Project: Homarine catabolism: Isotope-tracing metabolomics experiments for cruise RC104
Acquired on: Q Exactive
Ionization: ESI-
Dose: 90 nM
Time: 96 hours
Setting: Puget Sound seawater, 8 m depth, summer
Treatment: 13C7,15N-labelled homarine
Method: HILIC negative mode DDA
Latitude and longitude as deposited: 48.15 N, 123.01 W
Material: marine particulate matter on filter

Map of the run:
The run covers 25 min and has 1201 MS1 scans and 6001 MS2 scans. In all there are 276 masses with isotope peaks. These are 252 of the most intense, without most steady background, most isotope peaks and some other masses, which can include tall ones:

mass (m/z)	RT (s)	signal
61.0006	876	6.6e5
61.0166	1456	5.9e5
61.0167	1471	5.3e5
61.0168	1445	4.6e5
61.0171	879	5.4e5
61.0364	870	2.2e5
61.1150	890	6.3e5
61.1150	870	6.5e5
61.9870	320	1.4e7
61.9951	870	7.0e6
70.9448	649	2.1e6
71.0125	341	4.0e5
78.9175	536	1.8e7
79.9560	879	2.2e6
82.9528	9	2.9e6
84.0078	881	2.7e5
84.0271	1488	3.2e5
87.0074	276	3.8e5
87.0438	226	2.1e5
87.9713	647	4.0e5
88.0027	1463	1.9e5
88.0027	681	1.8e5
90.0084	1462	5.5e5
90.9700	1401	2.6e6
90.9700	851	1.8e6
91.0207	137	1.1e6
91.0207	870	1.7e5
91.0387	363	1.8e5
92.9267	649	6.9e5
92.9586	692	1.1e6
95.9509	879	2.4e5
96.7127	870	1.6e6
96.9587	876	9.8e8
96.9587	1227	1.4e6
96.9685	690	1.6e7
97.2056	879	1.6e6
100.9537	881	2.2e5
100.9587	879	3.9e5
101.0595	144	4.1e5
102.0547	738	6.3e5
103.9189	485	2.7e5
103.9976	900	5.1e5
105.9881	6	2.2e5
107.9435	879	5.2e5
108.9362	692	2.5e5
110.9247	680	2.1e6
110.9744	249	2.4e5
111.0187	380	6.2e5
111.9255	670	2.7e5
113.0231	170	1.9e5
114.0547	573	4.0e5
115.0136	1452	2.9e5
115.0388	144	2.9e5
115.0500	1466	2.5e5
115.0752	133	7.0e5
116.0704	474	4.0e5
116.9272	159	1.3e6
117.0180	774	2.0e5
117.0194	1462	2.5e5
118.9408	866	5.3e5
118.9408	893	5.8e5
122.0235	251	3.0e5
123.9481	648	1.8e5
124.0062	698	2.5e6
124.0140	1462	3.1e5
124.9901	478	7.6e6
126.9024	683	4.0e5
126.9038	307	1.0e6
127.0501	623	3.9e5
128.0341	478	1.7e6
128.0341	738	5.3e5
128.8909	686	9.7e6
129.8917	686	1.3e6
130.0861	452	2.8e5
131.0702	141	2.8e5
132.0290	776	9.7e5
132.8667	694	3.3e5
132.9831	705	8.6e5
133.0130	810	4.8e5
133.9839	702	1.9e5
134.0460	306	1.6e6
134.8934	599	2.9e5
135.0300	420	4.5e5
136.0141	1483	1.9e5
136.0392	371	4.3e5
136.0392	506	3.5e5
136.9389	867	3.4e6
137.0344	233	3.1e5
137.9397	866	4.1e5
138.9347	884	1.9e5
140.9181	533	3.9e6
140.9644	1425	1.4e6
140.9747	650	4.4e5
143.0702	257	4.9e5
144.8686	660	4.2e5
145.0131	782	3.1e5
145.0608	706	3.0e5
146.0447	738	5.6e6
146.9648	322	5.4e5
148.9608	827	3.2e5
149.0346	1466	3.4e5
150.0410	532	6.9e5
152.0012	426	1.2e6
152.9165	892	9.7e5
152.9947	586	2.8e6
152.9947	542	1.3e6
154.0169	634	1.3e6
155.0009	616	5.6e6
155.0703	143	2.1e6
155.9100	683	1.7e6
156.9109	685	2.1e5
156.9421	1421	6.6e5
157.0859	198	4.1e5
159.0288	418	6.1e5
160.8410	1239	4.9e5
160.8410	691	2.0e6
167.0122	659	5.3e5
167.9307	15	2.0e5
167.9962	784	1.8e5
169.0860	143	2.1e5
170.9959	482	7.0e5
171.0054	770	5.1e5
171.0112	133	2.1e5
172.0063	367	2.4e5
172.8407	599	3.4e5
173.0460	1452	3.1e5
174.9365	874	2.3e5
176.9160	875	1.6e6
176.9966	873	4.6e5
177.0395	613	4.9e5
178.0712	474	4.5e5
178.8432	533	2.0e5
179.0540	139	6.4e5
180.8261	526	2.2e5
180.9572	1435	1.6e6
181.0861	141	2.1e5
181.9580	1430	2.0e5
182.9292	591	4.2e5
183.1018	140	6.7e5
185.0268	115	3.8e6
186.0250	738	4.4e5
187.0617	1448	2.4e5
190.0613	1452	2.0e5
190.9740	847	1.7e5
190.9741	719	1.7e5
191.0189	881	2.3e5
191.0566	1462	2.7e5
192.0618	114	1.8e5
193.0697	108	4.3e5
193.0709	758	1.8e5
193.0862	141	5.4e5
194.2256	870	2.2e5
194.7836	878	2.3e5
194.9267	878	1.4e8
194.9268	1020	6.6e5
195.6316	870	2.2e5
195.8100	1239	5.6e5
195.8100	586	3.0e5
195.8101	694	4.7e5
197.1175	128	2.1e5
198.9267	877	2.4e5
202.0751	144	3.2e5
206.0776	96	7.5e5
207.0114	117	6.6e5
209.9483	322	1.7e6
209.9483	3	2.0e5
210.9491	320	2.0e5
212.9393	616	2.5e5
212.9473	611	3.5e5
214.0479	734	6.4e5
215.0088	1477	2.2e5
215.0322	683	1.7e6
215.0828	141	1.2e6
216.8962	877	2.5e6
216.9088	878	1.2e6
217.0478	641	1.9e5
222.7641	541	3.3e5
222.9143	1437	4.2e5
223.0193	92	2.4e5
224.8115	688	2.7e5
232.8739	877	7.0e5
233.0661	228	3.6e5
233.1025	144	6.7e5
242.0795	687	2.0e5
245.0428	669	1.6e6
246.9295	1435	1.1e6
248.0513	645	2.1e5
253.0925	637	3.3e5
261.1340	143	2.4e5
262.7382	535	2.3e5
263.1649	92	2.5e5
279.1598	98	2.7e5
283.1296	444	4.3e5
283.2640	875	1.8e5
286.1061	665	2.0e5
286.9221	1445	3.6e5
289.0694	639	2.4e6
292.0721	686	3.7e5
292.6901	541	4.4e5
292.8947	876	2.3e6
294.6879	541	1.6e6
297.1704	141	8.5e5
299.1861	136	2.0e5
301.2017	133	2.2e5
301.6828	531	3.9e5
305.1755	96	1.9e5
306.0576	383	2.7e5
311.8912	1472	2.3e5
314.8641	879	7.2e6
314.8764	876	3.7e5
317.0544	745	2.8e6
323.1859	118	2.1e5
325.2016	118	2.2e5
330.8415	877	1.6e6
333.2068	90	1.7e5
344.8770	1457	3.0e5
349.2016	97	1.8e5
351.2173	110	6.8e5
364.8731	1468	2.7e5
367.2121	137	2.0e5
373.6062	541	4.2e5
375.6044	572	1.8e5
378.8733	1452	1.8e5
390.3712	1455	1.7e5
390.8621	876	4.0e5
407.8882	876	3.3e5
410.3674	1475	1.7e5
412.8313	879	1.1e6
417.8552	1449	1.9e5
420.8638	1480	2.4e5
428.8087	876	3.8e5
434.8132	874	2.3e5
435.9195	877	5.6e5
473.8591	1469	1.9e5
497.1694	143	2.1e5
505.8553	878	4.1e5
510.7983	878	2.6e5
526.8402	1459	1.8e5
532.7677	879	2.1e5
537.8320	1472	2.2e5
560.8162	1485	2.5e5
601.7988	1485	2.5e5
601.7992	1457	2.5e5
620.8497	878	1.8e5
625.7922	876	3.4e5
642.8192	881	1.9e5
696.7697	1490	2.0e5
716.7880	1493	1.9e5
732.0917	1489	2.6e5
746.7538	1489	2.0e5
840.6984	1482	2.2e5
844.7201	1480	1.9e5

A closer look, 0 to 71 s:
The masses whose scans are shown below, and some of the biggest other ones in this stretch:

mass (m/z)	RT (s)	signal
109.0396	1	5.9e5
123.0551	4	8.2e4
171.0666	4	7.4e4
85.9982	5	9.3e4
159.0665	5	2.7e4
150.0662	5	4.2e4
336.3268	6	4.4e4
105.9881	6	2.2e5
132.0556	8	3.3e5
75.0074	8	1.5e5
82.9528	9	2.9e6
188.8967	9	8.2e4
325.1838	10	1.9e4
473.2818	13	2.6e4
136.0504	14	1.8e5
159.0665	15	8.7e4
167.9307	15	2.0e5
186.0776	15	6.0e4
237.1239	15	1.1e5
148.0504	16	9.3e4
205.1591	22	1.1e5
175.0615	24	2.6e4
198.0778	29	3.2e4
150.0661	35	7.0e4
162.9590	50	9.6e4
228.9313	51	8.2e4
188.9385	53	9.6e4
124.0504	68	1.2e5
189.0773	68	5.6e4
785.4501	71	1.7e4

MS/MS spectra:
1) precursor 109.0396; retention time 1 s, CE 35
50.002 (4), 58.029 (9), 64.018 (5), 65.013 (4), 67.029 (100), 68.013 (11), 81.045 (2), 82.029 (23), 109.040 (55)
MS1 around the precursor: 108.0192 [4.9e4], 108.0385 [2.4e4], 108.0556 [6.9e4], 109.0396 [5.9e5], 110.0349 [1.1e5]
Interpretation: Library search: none. No formula scored well. Mass differences fit HCN to 82.029, C2H2O to 67.029.

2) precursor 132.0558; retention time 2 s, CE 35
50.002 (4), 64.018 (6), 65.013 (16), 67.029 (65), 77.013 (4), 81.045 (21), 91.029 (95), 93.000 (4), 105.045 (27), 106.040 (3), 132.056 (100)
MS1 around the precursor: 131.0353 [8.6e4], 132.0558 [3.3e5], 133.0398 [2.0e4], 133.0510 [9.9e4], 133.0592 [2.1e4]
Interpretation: Best ion formula, uncertain: C7H6N3-. The call may need more than this one scan.

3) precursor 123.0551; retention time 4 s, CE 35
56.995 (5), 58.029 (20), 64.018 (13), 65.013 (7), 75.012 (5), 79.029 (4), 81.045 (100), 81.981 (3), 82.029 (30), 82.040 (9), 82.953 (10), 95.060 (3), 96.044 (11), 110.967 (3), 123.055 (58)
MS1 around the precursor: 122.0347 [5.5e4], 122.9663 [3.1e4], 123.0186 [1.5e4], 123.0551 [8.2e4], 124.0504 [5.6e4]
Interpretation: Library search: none. No formula scored well. Mass differences fit HCN to 96.044, C2H2O to 81.045.

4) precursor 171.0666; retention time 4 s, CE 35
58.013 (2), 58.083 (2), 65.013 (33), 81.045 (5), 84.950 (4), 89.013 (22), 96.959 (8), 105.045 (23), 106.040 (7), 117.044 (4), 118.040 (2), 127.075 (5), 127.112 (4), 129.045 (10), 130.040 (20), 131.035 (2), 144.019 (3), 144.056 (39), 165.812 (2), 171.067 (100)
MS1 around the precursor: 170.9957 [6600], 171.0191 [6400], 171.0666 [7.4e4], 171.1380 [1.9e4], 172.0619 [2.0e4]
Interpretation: Best ion formula, uncertain: C9H7N4-. The call may need more than this one scan.

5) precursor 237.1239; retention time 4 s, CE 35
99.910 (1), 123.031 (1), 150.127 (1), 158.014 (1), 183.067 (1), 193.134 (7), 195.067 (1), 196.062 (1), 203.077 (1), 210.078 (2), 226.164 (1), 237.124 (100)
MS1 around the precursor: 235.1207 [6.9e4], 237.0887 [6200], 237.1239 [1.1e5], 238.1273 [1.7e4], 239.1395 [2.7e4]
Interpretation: The ion is C12H17N2O3-. A better scan would help confirm this.

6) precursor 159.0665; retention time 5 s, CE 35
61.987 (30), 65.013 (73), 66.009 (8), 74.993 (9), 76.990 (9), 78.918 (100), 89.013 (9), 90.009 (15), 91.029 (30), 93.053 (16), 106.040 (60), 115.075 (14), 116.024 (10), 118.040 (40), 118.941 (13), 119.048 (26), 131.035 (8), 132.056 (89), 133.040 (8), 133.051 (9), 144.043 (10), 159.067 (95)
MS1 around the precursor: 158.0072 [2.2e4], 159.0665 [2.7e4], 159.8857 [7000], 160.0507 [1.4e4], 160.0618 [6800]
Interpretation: Best ion formula, uncertain: C8H7N4-. A better scan would help confirm this.

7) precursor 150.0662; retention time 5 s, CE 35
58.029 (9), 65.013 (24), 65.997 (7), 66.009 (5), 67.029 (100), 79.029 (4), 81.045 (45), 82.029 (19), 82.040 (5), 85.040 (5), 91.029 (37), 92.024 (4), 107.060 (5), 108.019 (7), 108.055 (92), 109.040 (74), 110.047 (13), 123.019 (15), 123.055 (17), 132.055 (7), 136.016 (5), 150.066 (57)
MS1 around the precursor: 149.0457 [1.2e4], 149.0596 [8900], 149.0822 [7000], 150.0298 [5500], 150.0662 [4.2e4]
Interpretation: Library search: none. No formula scored well. Mass differences fit HCN to 123.055, C2H2O to 108.055.

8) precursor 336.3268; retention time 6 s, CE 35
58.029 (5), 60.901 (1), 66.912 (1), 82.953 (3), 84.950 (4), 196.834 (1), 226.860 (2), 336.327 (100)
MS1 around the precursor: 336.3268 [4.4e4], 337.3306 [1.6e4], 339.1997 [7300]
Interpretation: Best ion formula, uncertain: C22H42NO-. A better scan would help confirm this.

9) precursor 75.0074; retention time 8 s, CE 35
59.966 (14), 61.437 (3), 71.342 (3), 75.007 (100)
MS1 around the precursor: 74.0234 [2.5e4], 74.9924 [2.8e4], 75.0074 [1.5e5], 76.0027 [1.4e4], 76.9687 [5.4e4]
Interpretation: Likely inorganic or metal-containing ion. A better scan would help confirm this. (p = 0.77)

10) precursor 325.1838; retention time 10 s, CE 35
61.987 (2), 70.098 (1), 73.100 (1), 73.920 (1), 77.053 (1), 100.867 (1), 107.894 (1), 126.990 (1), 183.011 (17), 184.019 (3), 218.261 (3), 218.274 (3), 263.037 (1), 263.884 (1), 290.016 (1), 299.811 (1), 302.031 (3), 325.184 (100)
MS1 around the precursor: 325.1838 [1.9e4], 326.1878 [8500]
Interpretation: The ion is C18H29O3S-. A better scan would help confirm this.

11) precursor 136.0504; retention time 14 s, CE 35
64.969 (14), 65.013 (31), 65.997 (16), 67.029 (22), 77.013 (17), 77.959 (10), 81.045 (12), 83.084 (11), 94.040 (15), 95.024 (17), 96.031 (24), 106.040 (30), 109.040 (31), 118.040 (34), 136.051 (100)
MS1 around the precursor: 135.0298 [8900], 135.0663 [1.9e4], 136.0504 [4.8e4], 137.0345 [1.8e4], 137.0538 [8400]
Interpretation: Best ion formula, uncertain: C6H6N3O-. A better scan would help confirm this.

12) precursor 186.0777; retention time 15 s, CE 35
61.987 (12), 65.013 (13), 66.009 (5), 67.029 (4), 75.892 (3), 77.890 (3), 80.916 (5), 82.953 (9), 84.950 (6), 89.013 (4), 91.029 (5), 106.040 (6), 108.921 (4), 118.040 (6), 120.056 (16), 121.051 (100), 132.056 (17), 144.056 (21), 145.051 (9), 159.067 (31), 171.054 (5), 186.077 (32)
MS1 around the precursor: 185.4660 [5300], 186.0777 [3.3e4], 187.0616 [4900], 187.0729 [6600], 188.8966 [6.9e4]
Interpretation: The ion is C9H8N5-. A better scan would help confirm this.

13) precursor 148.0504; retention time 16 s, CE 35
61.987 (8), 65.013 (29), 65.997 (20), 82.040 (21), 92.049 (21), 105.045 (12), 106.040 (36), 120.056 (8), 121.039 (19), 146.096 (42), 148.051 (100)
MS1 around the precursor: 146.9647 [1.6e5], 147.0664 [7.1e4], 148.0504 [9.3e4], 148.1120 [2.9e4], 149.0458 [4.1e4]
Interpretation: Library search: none. No formula scored well. Mass differences fit HCN to 121.039, CO to 120.056, C2H2O to 106.040, HNCO to 105.045.

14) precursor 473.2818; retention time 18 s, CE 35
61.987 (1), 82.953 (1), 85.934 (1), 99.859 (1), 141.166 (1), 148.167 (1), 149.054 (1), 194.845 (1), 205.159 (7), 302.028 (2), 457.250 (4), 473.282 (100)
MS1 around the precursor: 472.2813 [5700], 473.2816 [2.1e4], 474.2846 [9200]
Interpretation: Best ion formula, uncertain: C28H42O4P-. A better scan would help confirm this. (p = 0.76).
Assigned peaks: 141.166 = C10H21-; 205.159 = C14H21O-; 457.250 = C27H38O4P- (CH4 lost); 473.282 = C28H42O4P- (precursor)

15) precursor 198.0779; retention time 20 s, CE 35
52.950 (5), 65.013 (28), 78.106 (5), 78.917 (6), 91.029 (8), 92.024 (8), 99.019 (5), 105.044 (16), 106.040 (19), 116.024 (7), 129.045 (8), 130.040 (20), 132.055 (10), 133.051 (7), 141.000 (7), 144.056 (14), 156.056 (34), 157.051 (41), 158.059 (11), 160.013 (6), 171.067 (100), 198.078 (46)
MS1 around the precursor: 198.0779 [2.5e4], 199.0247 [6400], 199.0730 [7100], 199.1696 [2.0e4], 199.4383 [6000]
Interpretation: The ion is C10H8N5-. A better scan would help confirm this.

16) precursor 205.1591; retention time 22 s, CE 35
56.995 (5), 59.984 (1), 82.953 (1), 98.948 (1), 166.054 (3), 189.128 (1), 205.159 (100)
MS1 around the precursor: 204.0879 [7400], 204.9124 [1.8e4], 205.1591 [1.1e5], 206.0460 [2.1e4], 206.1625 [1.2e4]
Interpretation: Best ion formula, uncertain: C14H21O-. A better scan would help confirm this.

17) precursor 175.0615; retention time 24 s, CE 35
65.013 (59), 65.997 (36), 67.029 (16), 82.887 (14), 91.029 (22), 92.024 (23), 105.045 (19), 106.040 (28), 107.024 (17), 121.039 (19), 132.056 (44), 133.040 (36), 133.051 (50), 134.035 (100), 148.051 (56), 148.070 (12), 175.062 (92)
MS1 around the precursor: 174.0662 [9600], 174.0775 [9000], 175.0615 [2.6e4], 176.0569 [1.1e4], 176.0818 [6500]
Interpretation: Best ion formula, uncertain: C7H11O5-. A better scan would help confirm this. Some main peaks are unassigned, so the spectrum may be mixed.

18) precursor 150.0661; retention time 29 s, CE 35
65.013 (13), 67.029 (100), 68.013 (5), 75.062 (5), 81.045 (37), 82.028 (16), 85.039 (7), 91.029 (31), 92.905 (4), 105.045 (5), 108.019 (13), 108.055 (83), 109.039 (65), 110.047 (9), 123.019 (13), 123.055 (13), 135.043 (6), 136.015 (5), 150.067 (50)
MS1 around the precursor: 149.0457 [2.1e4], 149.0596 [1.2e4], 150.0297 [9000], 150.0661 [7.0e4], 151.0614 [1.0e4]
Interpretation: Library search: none. No formula scored well. Mass differences fit HCN to 123.055, C2H2O to 108.055, C3H6 to 108.019.

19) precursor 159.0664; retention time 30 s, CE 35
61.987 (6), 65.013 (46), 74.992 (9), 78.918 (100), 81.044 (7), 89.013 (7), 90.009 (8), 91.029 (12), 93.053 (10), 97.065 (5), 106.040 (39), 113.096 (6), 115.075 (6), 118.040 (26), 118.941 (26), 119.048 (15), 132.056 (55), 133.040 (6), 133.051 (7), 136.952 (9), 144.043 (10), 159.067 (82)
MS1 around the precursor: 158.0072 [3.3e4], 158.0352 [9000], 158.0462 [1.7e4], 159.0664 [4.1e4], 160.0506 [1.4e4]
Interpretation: Best ion formula, uncertain: C8H7N4-. A better scan would help confirm this.

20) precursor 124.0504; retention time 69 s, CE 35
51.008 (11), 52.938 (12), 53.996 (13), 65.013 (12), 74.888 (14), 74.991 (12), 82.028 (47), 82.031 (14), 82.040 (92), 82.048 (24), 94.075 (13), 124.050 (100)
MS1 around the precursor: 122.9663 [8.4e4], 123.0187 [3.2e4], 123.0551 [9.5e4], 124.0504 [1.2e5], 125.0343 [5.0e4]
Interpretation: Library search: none. No formula scored well. Mass differences fit C2H2O to 82.040.

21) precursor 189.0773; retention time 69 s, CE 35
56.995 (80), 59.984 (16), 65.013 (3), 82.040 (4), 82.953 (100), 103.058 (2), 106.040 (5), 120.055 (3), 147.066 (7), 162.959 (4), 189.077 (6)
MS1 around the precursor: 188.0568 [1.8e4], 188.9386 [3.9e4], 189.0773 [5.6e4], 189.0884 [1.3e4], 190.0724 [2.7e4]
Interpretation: Best ion formula, uncertain: C8H13O5-. Some main peaks are unassigned, so the spectrum may be mixed. The spectrum may be mixed.

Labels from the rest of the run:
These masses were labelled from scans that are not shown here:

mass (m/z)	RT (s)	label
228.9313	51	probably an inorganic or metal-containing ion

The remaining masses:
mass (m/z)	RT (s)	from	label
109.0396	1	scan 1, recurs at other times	unknown (perhaps background, or a peak's tail)
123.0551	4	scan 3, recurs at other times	unknown (perhaps background, or a peak's tail)
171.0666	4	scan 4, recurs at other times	tentatively C9H7N4- (perhaps background, or a peak's tail)
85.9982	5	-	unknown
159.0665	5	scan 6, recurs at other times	tentatively C8H7N4- (perhaps background, or a peak's tail)
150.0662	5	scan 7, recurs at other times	unknown (perhaps background, or a peak's tail)
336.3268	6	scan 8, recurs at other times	tentatively C22H42NO- (perhaps background, or a peak's tail)
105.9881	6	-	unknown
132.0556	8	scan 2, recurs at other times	tentatively C7H6N3- (perhaps background, or a peak's tail)
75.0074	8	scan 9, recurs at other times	probably an inorganic or metal-containing ion (perhaps background, or a peak's tail)
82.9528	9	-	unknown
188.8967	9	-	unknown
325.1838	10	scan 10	probably C18H29O3S-
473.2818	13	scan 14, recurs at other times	tentatively C28H42O4P- (perhaps background, or a peak's tail)
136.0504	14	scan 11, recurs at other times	tentatively C6H6N3O- (perhaps background, or a peak's tail)
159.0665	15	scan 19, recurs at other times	tentatively C8H7N4- (perhaps background, or a peak's tail)
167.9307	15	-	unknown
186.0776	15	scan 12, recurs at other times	probably C9H8N5- (perhaps background, or a peak's tail)
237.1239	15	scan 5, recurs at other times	probably C12H17N2O3- (perhaps background, or a peak's tail)
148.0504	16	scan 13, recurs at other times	unknown (perhaps background, or a peak's tail)
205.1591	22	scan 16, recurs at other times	tentatively C14H21O- (perhaps background, or a peak's tail)
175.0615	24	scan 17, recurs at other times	tentatively C7H11O5- (the spectrum may be mixed) (perhaps background, or a peak's tail)
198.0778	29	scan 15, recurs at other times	probably C10H8N5- (perhaps background, or a peak's tail)
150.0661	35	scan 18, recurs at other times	unknown (perhaps background, or a peak's tail)
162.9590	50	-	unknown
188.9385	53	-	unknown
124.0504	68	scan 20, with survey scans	probably an isotope peak of 121.0507
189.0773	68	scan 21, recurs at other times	tentatively C8H13O5- (the spectrum may be mixed) (perhaps background, or a peak's tail)
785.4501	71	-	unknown